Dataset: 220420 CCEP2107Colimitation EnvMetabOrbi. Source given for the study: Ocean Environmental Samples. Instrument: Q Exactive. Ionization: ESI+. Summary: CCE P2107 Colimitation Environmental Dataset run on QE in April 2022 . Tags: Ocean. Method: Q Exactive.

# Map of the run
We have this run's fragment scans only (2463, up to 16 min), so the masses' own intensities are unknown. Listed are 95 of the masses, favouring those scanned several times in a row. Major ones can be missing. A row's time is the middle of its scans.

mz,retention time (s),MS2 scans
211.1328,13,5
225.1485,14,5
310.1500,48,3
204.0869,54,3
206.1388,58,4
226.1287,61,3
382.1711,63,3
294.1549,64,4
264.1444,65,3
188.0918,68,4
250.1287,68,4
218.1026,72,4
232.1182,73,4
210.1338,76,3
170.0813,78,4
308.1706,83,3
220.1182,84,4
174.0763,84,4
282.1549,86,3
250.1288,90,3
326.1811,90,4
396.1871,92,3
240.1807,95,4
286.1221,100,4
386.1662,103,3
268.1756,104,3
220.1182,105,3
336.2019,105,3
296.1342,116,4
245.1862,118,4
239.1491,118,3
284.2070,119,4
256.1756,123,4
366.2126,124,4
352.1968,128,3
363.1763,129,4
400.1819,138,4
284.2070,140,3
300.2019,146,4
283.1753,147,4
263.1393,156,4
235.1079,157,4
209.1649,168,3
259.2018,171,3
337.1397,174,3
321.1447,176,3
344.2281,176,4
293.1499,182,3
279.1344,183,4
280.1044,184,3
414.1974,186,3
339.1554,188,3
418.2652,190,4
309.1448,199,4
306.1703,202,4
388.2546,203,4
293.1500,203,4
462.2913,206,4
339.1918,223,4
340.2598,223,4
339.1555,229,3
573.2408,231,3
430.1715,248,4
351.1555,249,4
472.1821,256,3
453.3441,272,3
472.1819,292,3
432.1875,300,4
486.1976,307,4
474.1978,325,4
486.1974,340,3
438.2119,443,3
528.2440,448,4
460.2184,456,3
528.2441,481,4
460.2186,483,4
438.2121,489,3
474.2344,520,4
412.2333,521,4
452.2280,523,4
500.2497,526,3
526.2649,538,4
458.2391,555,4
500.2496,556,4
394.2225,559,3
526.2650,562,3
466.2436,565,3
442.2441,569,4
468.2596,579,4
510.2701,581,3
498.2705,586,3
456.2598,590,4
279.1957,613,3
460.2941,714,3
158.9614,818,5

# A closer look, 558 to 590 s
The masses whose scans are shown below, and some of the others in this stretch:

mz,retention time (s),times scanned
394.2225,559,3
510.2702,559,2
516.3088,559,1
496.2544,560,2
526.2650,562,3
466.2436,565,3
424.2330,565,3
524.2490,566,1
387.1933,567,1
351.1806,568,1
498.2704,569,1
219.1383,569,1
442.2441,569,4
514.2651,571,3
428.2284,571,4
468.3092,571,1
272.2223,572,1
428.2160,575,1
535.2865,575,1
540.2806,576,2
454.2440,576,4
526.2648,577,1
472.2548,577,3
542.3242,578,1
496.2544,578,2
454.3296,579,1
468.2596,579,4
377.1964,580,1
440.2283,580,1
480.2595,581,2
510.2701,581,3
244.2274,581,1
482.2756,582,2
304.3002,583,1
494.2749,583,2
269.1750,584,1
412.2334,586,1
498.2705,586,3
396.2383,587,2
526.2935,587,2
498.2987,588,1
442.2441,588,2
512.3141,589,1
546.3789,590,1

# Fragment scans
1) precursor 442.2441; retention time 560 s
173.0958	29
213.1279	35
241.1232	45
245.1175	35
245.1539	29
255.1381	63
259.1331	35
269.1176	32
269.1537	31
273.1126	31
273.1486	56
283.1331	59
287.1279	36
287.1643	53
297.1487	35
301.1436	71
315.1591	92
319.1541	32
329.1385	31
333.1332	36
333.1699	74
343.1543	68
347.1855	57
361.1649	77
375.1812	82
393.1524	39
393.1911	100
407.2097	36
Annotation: C22H36NO8+; most likely C22H32O8 as [M+NH4]+. No structure assigned.
Peaks: 173.0958 C12H13O+ | 213.1279 C15H17O+ | 241.1232 C16H17O2+ | 245.1539 C16H21O2+ | 297.1487 C19H21O3+ | 315.1591 C19H23O4+ | 329.1385 C19H21O5+ | 333.1699 C19H25O5+ | 343.1543 C20H23O5+ | 347.1855 C20H27O5+ | 361.1649 C20H25O6+ | 375.1812 C21H27O6+ | 393.1911 C21H29O7+

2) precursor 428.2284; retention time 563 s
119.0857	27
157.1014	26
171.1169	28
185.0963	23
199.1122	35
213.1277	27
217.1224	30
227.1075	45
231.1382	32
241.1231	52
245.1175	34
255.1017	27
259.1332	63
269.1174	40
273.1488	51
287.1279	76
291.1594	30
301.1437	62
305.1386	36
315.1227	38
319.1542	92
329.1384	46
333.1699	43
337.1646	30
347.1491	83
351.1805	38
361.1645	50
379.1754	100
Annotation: C21H34NO8+; most likely C21H30O8 as [M+NH4]+. No structure assigned.
Peaks: 119.0857 C9H11+ | 157.1014 C12H13+ | 171.1169 C13H15+ | 185.0963 C13H13O+ | 199.1122 C14H15O+ | 213.1277 C15H17O+ | 217.1224 C14H17O2+ | 227.1075 C15H15O2+ | 231.1382 C15H19O2+ | 291.1594 C17H23O4+ | 301.1437 C18H21O4+ | 315.1227 C18H19O5+ | 319.1542 C18H23O5+ | 329.1384 C19H21O5+ | 333.1699 C19H25O5+ | 337.1646 C18H25O6+ (loss of C3H9NO2) | 347.1491 C19H23O6+ | 351.1805 C19H27O6+ (loss of C2H7NO2) | 361.1645 C20H25O6+ | 379.1754 C20H27O7+

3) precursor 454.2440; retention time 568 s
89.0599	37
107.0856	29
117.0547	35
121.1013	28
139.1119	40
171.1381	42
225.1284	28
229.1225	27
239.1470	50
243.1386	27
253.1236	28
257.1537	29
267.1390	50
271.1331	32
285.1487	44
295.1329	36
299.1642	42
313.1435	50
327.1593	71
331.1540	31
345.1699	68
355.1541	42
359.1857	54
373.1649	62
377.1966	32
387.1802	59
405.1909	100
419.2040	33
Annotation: C23H36NO8+; most likely C23H32O8 as [M+NH4]+. No structure assigned.
Peaks: 89.0599 C4H9O2+ | 107.0856 C8H11+ | 117.0547 C5H9O3+ | 121.1013 C9H13+ | 139.1119 C9H15O+ | 171.1381 C10H19O2+ | 225.1284 C16H17O+ | 229.1225 C15H17O2+ | 243.1386 C16H19O2+ | 257.1537 C17H21O2+ | 327.1593 C20H23O4+ | 345.1699 C20H25O5+ | 355.1541 C21H23O5+ | 359.1857 C21H27O5+ | 373.1649 C21H25O6+ | 377.1966 C21H29O6+ (loss of C2H7NO2) | 387.1802 C22H27O6+ | 405.1909 C22H29O7+

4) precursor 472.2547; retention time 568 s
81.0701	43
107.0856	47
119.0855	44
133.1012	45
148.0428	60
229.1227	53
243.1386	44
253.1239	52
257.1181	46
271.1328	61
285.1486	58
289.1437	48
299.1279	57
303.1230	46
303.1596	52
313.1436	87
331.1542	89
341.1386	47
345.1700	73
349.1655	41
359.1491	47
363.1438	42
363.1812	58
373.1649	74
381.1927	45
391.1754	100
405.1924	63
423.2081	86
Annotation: Composition C23H38NO9+; not identified further.
Peaks: 81.0701 C6H9+ | 107.0856 C8H11+ | 119.0855 C9H11+ | 133.1012 C10H13+ | 229.1227 C15H17O2+ | 243.1386 C16H19O2+ | 257.1181 C16H17O3+ | 341.1386 C20H21O5+ | 345.1700 C20H25O5+ | 359.1491 C20H23O6+ | 363.1812 C20H27O6+ | 373.1649 C21H25O6+ | 381.1927 C23H27NO4+• | 391.1754 C21H27O7+ | 405.1924 C22H29O7+

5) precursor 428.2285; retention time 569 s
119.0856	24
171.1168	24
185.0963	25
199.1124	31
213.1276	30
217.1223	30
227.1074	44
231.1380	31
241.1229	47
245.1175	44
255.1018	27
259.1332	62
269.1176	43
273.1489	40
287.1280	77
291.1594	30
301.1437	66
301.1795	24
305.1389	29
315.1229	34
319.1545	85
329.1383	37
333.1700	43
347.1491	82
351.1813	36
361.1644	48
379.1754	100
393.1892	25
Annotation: C21H34NO8+; most likely C21H30O8 as [M+NH4]+. No structure assigned.
Peaks: 119.0856 C9H11+ | 171.1168 C13H15+ | 185.0963 C13H13O+ | 199.1124 C14H15O+ | 213.1276 C15H17O+ | 217.1223 C14H17O2+ | 227.1074 C15H15O2+ | 231.1380 C15H19O2+ | 291.1594 C17H23O4+ | 301.1437 C18H21O4+ | 301.1795 C19H25O3+ | 315.1229 C18H19O5+ | 319.1545 C18H23O5+ | 329.1383 C19H21O5+ | 333.1700 C19H25O5+ | 347.1491 C19H23O6+ | 351.1813 C19H27O6+ (loss of C2H7NO2) | 361.1644 C20H25O6+ | 379.1754 C20H27O7+

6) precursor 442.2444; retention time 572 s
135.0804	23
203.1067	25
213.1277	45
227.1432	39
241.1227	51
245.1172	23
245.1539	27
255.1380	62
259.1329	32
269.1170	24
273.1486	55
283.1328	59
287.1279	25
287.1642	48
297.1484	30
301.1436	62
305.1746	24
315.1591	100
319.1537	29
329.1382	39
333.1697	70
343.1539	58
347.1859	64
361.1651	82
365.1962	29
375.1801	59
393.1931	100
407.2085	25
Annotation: C22H36NO8+; most likely C22H32O8 as [M+NH4]+. No structure assigned.
Peaks: 135.0804 C9H11O+ | 203.1067 C13H15O2+ | 213.1277 C15H17O+ | 227.1432 C16H19O+ | 241.1227 C16H17O2+ | 245.1539 C16H21O2+ | 297.1484 C19H21O3+ | 305.1746 C18H25O4+ | 315.1591 C19H23O4+ | 329.1382 C19H21O5+ | 333.1697 C19H25O5+ | 343.1539 C20H23O5+ | 347.1859 C20H27O5+ | 361.1651 C20H25O6+ | 365.1962 C20H29O6+ (loss of C2H7NO2) | 375.1801 C21H27O6+

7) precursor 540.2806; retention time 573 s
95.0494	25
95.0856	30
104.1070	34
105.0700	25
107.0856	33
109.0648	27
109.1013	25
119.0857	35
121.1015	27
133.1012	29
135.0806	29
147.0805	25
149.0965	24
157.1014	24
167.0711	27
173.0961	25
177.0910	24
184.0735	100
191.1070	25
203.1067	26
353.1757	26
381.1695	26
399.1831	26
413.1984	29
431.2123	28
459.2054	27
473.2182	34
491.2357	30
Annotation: Low-mass fragments fit 157.1014 C12H13+, 149.0965 C10H13O+, 135.0806 C9H11O+, 133.1012 C10H13+, 121.1015 C9H13+, 119.0857 C9H11+, 109.1013 C8H13+, 109.0648 C7H9O+, 107.0856 C8H11+, 105.0700 C8H9+, 104.1070 C5H14NO+, 95.0856 C7H11+, 95.0494 C6H7O+. Often a marker: 104.1070 (choline); isomers are possible. Formula: undetermined. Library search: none.

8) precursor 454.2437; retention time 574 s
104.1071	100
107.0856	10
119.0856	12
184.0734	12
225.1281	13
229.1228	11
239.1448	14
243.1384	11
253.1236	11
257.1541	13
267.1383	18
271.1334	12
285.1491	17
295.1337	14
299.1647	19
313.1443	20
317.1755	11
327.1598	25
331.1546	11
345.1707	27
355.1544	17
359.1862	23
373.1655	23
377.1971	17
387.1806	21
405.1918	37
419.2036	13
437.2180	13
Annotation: Tentative composition C23H36NO8+.
Peaks: 107.0856 C8H11+ | 119.0856 C9H11+ | 225.1281 C16H17O+ | 229.1228 C15H17O2+ | 243.1384 C16H19O2+ | 257.1541 C17H21O2+ | 317.1755 C19H25O4+ | 327.1598 C20H23O4+ | 345.1707 C20H25O5+ | 355.1544 C21H23O5+ | 359.1862 C21H27O5+ | 373.1655 C21H25O6+ | 377.1971 C21H29O6+ (loss of C2H7NO2) | 387.1806 C22H27O6+ | 405.1918 C22H29O7+ | 437.2180 C23H33O8+ (loss of NH3)

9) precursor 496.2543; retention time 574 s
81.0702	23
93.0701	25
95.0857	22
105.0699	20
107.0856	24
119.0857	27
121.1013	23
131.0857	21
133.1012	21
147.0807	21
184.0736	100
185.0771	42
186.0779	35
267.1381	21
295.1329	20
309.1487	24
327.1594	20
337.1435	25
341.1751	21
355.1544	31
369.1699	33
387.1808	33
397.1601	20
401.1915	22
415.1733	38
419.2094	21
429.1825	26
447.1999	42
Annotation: Low-mass fragments fit 133.1012 C10H13+, 131.0857 C10H11+, 121.1013 C9H13+, 119.0857 C9H11+, 107.0856 C8H11+, 105.0699 C8H9+, 95.0857 C7H11+, 93.0701 C7H9+, 81.0702 C6H9+. Formula: undetermined. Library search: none.

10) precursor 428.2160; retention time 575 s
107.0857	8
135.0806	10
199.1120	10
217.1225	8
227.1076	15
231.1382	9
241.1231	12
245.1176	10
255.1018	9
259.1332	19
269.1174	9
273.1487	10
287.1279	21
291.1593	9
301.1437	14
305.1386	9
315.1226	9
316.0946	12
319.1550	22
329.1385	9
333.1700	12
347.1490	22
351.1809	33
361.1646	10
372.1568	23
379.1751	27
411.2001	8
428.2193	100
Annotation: Reads as metal adduct ion.

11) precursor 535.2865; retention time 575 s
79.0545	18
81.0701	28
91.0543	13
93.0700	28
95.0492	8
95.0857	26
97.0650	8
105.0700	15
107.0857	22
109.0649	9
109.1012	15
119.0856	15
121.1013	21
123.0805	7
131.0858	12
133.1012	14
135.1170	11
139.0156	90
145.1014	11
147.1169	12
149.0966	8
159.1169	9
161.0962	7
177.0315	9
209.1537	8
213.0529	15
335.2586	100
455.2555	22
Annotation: Low-mass fragments fit 159.1169 C12H15+, 149.0966 C10H13O+, 147.1169 C11H15+, 145.1014 C11H13+, 135.1170 C10H15+, 133.1012 C10H13+, 131.0858 C10H11+, 123.0805 C8H11O+, 121.1013 C9H13+, 119.0856 C9H11+, 109.1012 C8H13+, 109.0649 C7H9O+, 107.0857 C8H11+, 105.0700 C8H9+, 97.0650 C6H9O+, 95.0857 C7H11+, 95.0492 C6H7O+, 93.0700 C7H9+, 91.0543 C7H7+, 81.0701 C6H9+, 79.0545 C6H7+. Formula: undetermined. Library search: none.

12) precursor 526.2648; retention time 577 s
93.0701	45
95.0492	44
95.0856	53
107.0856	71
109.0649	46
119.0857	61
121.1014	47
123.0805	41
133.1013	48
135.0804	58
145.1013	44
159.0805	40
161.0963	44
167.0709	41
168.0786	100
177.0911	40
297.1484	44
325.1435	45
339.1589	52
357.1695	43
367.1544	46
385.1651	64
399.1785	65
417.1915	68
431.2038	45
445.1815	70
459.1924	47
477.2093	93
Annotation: C26H40NO10+; most likely C26H36O10 as [M+NH4]+. No structure assigned.
Peaks: 93.0701 C7H9+ | 95.0492 C6H7O+ | 95.0856 C7H11+ | 107.0856 C8H11+ | 109.0649 C7H9O+ | 119.0857 C9H11+ | 121.1014 C9H13+ | 123.0805 C8H11O+ | 133.1013 C10H13+ | 135.0804 C9H11O+ | 145.1013 C11H13+ | 159.0805 C11H11O+ | 161.0963 C11H13O+ | 167.0709 C9H11O3+ | 168.0786 C9H12O3+• | 177.0911 C11H13O2+ | 417.1915 C23H29O7+

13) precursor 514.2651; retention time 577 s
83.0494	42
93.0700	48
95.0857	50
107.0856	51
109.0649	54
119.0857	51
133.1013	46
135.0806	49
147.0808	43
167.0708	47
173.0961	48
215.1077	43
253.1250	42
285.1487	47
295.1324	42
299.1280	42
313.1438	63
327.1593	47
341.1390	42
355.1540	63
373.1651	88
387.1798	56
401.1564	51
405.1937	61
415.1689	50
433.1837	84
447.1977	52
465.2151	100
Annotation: C25H40NO10+; most likely C25H36O10 as [M+NH4]+. No structure assigned.
Peaks: 83.0494 C5H7O+ | 93.0700 C7H9+ | 95.0857 C7H11+ | 107.0856 C8H11+ | 109.0649 C7H9O+ | 119.0857 C9H11+ | 133.1013 C10H13+ | 135.0806 C9H11O+ | 147.0808 C10H11O+ | 167.0708 C9H11O3+ | 173.0961 C12H13O+ | 215.1077 C14H15O2+ | 387.1798 C22H27O6+

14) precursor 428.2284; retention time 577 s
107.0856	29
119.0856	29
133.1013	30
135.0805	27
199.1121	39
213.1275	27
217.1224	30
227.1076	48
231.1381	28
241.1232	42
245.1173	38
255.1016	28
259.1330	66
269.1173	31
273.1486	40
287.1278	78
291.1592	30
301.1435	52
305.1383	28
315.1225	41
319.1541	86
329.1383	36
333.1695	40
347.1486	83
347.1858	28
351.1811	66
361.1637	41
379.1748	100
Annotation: C21H34NO8+; most likely C21H30O8 as [M+NH4]+. No structure assigned.
Peaks: 107.0856 C8H11+ | 119.0856 C9H11+ | 133.1013 C10H13+ | 135.0805 C9H11O+ | 199.1121 C14H15O+ | 213.1275 C15H17O+ | 217.1224 C14H17O2+ | 227.1076 C15H15O2+ | 231.1381 C15H19O2+ | 291.1592 C17H23O4+ | 301.1435 C18H21O4+ | 315.1225 C18H19O5+ | 319.1541 C18H23O5+ | 329.1383 C19H21O5+ | 333.1695 C19H25O5+ | 347.1486 C19H23O6+ | 347.1858 C20H27O5+ | 351.1811 C19H27O6+ (loss of C2H7NO2) | 379.1748 C20H27O7+

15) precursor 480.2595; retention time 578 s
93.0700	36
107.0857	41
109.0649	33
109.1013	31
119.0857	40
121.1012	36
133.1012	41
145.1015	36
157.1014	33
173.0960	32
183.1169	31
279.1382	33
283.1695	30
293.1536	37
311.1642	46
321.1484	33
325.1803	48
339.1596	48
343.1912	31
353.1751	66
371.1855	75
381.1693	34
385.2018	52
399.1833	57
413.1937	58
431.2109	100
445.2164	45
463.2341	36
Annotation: Composition C25H38NO8+; not identified further.
Peaks: 93.0700 C7H9+ | 107.0857 C8H11+ | 109.0649 C7H9O+ | 109.1013 C8H13+ | 119.0857 C9H11+ | 121.1012 C9H13+ | 133.1012 C10H13+ | 145.1015 C11H13+ | 157.1014 C12H13+ | 173.0960 C12H13O+ | 183.1169 C14H15+ | 283.1695 C19H23O2+ | 343.1912 C21H27O4+ | 353.1751 C22H25O4+ | 371.1855 C22H27O5+ | 381.1693 C23H25O5+ | 385.2018 C23H29O5+ | 463.2341 C25H35O8+ (loss of NH3)

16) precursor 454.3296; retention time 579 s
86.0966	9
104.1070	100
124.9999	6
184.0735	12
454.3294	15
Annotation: Likely the lipid LPC O-14:0 (C22H48NO6P, [M+H]+).
Peaks: 86.0966 C5H12N+ | 104.1070 C5H14NO+ | 124.9999 C2H6O4P+ | 184.0735 C5H15NO4P+ | 454.3294 precursor

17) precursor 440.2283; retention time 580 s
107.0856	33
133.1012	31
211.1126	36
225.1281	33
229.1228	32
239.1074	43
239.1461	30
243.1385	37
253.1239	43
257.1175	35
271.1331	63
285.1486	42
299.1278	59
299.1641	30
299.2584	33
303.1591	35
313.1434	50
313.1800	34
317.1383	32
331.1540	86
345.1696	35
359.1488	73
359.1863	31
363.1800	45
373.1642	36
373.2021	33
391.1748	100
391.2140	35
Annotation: C22H34NO8+; most likely C22H30O8 as [M+NH4]+. No structure assigned.
Peaks: 107.0856 C8H11+ | 133.1012 C10H13+ | 211.1126 C15H15O+ | 225.1281 C16H17O+ | 229.1228 C15H17O2+ | 239.1074 C16H15O2+ | 243.1385 C16H19O2+ | 299.1641 C19H23O3+ | 303.1591 C18H23O4+ | 313.1434 C19H21O4+ | 313.1800 C20H25O3+ | 331.1540 C19H23O5+ | 345.1696 C20H25O5+ | 359.1488 C20H23O6+ | 359.1863 C21H27O5+ | 363.1800 C20H27O6+ (loss of C2H7NO2) | 373.1642 C21H25O6+ | 391.1748 C21H27O7+

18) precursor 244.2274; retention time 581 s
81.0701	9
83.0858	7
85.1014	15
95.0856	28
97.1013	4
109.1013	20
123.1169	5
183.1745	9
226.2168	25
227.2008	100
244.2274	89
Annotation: [M+H]+ of C14H29NO2; a weak lead is N-lauroylethanolamine, CCCCCCCCCCCC(=O)NCCO or something close to it.
Peaks: 81.0701 C6H9+ | 83.0858 C6H11+ | 85.1014 C6H13+ | 95.0856 C7H11+ | 109.1013 C8H13+ | 123.1169 C9H15+ | 183.1745 C12H23O+ (loss of C2H7NO) | 226.2168 C14H28NO+ (loss of H2O) | 227.2008 C14H27O2+ (loss of NH3) | 244.2274 precursor

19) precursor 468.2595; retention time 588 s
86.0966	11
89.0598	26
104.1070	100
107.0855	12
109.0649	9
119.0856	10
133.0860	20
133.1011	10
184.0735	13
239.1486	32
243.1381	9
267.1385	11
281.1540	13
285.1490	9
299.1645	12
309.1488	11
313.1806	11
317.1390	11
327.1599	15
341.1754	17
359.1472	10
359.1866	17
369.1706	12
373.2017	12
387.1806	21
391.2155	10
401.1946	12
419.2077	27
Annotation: Composition C24H38NO8+; not identified further.
Peaks: 89.0598 C4H9O2+ | 107.0855 C8H11+ | 109.0649 C7H9O+ | 119.0856 C9H11+ | 133.0860 C6H13O3+ | 133.1011 C10H13+ | 239.1486 C10H23O6+ | 243.1381 C16H19O2+ | 341.1754 C21H25O4+ | 359.1866 C21H27O5+ | 369.1706 C22H25O5+ | 373.2017 C22H29O5+ | 387.1806 C22H27O6+ | 419.2077 C23H31O7+

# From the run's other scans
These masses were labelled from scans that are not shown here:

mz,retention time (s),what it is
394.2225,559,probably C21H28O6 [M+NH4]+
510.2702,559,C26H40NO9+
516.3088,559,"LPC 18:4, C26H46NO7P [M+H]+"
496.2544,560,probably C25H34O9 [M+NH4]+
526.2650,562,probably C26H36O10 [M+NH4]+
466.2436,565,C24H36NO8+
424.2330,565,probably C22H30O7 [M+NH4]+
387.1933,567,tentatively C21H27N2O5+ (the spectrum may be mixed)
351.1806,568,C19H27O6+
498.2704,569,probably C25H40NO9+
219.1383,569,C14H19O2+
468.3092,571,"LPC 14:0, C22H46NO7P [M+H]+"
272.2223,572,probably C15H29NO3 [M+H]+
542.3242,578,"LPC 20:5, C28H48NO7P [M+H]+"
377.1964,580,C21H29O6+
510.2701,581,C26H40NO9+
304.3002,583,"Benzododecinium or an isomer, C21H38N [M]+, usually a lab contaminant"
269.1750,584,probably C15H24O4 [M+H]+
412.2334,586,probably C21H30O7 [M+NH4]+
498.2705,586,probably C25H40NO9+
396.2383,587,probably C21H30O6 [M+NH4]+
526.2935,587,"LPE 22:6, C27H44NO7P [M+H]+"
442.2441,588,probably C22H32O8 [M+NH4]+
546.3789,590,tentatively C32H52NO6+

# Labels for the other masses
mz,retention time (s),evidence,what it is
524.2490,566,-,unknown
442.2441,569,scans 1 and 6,probably C22H32O8 [M+NH4]+
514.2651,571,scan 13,probably C25H36O10 [M+NH4]+
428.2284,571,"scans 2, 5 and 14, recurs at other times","probably C21H30O8 [M+NH4]+ (perhaps background, or a peak's tail)"
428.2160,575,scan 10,probably a metal adduct ion
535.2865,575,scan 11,unknown
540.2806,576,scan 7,unknown
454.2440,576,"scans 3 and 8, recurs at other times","probably C23H32O8 [M+NH4]+ (perhaps background, or a peak's tail)"
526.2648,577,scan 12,probably C26H36O10 [M+NH4]+
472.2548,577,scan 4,C23H38NO9+
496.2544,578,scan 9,unknown
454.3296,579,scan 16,"likely LPC O-14:0, C22H48NO6P [M+H]+"
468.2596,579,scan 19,C24H38NO8+
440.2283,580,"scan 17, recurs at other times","probably C22H30O8 [M+NH4]+ (perhaps background, or a peak's tail)"
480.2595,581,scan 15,C25H38NO8+
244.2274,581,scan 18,"tentatively N-lauroylethanolamine or an isomer, C14H29NO2 [M+H]+"
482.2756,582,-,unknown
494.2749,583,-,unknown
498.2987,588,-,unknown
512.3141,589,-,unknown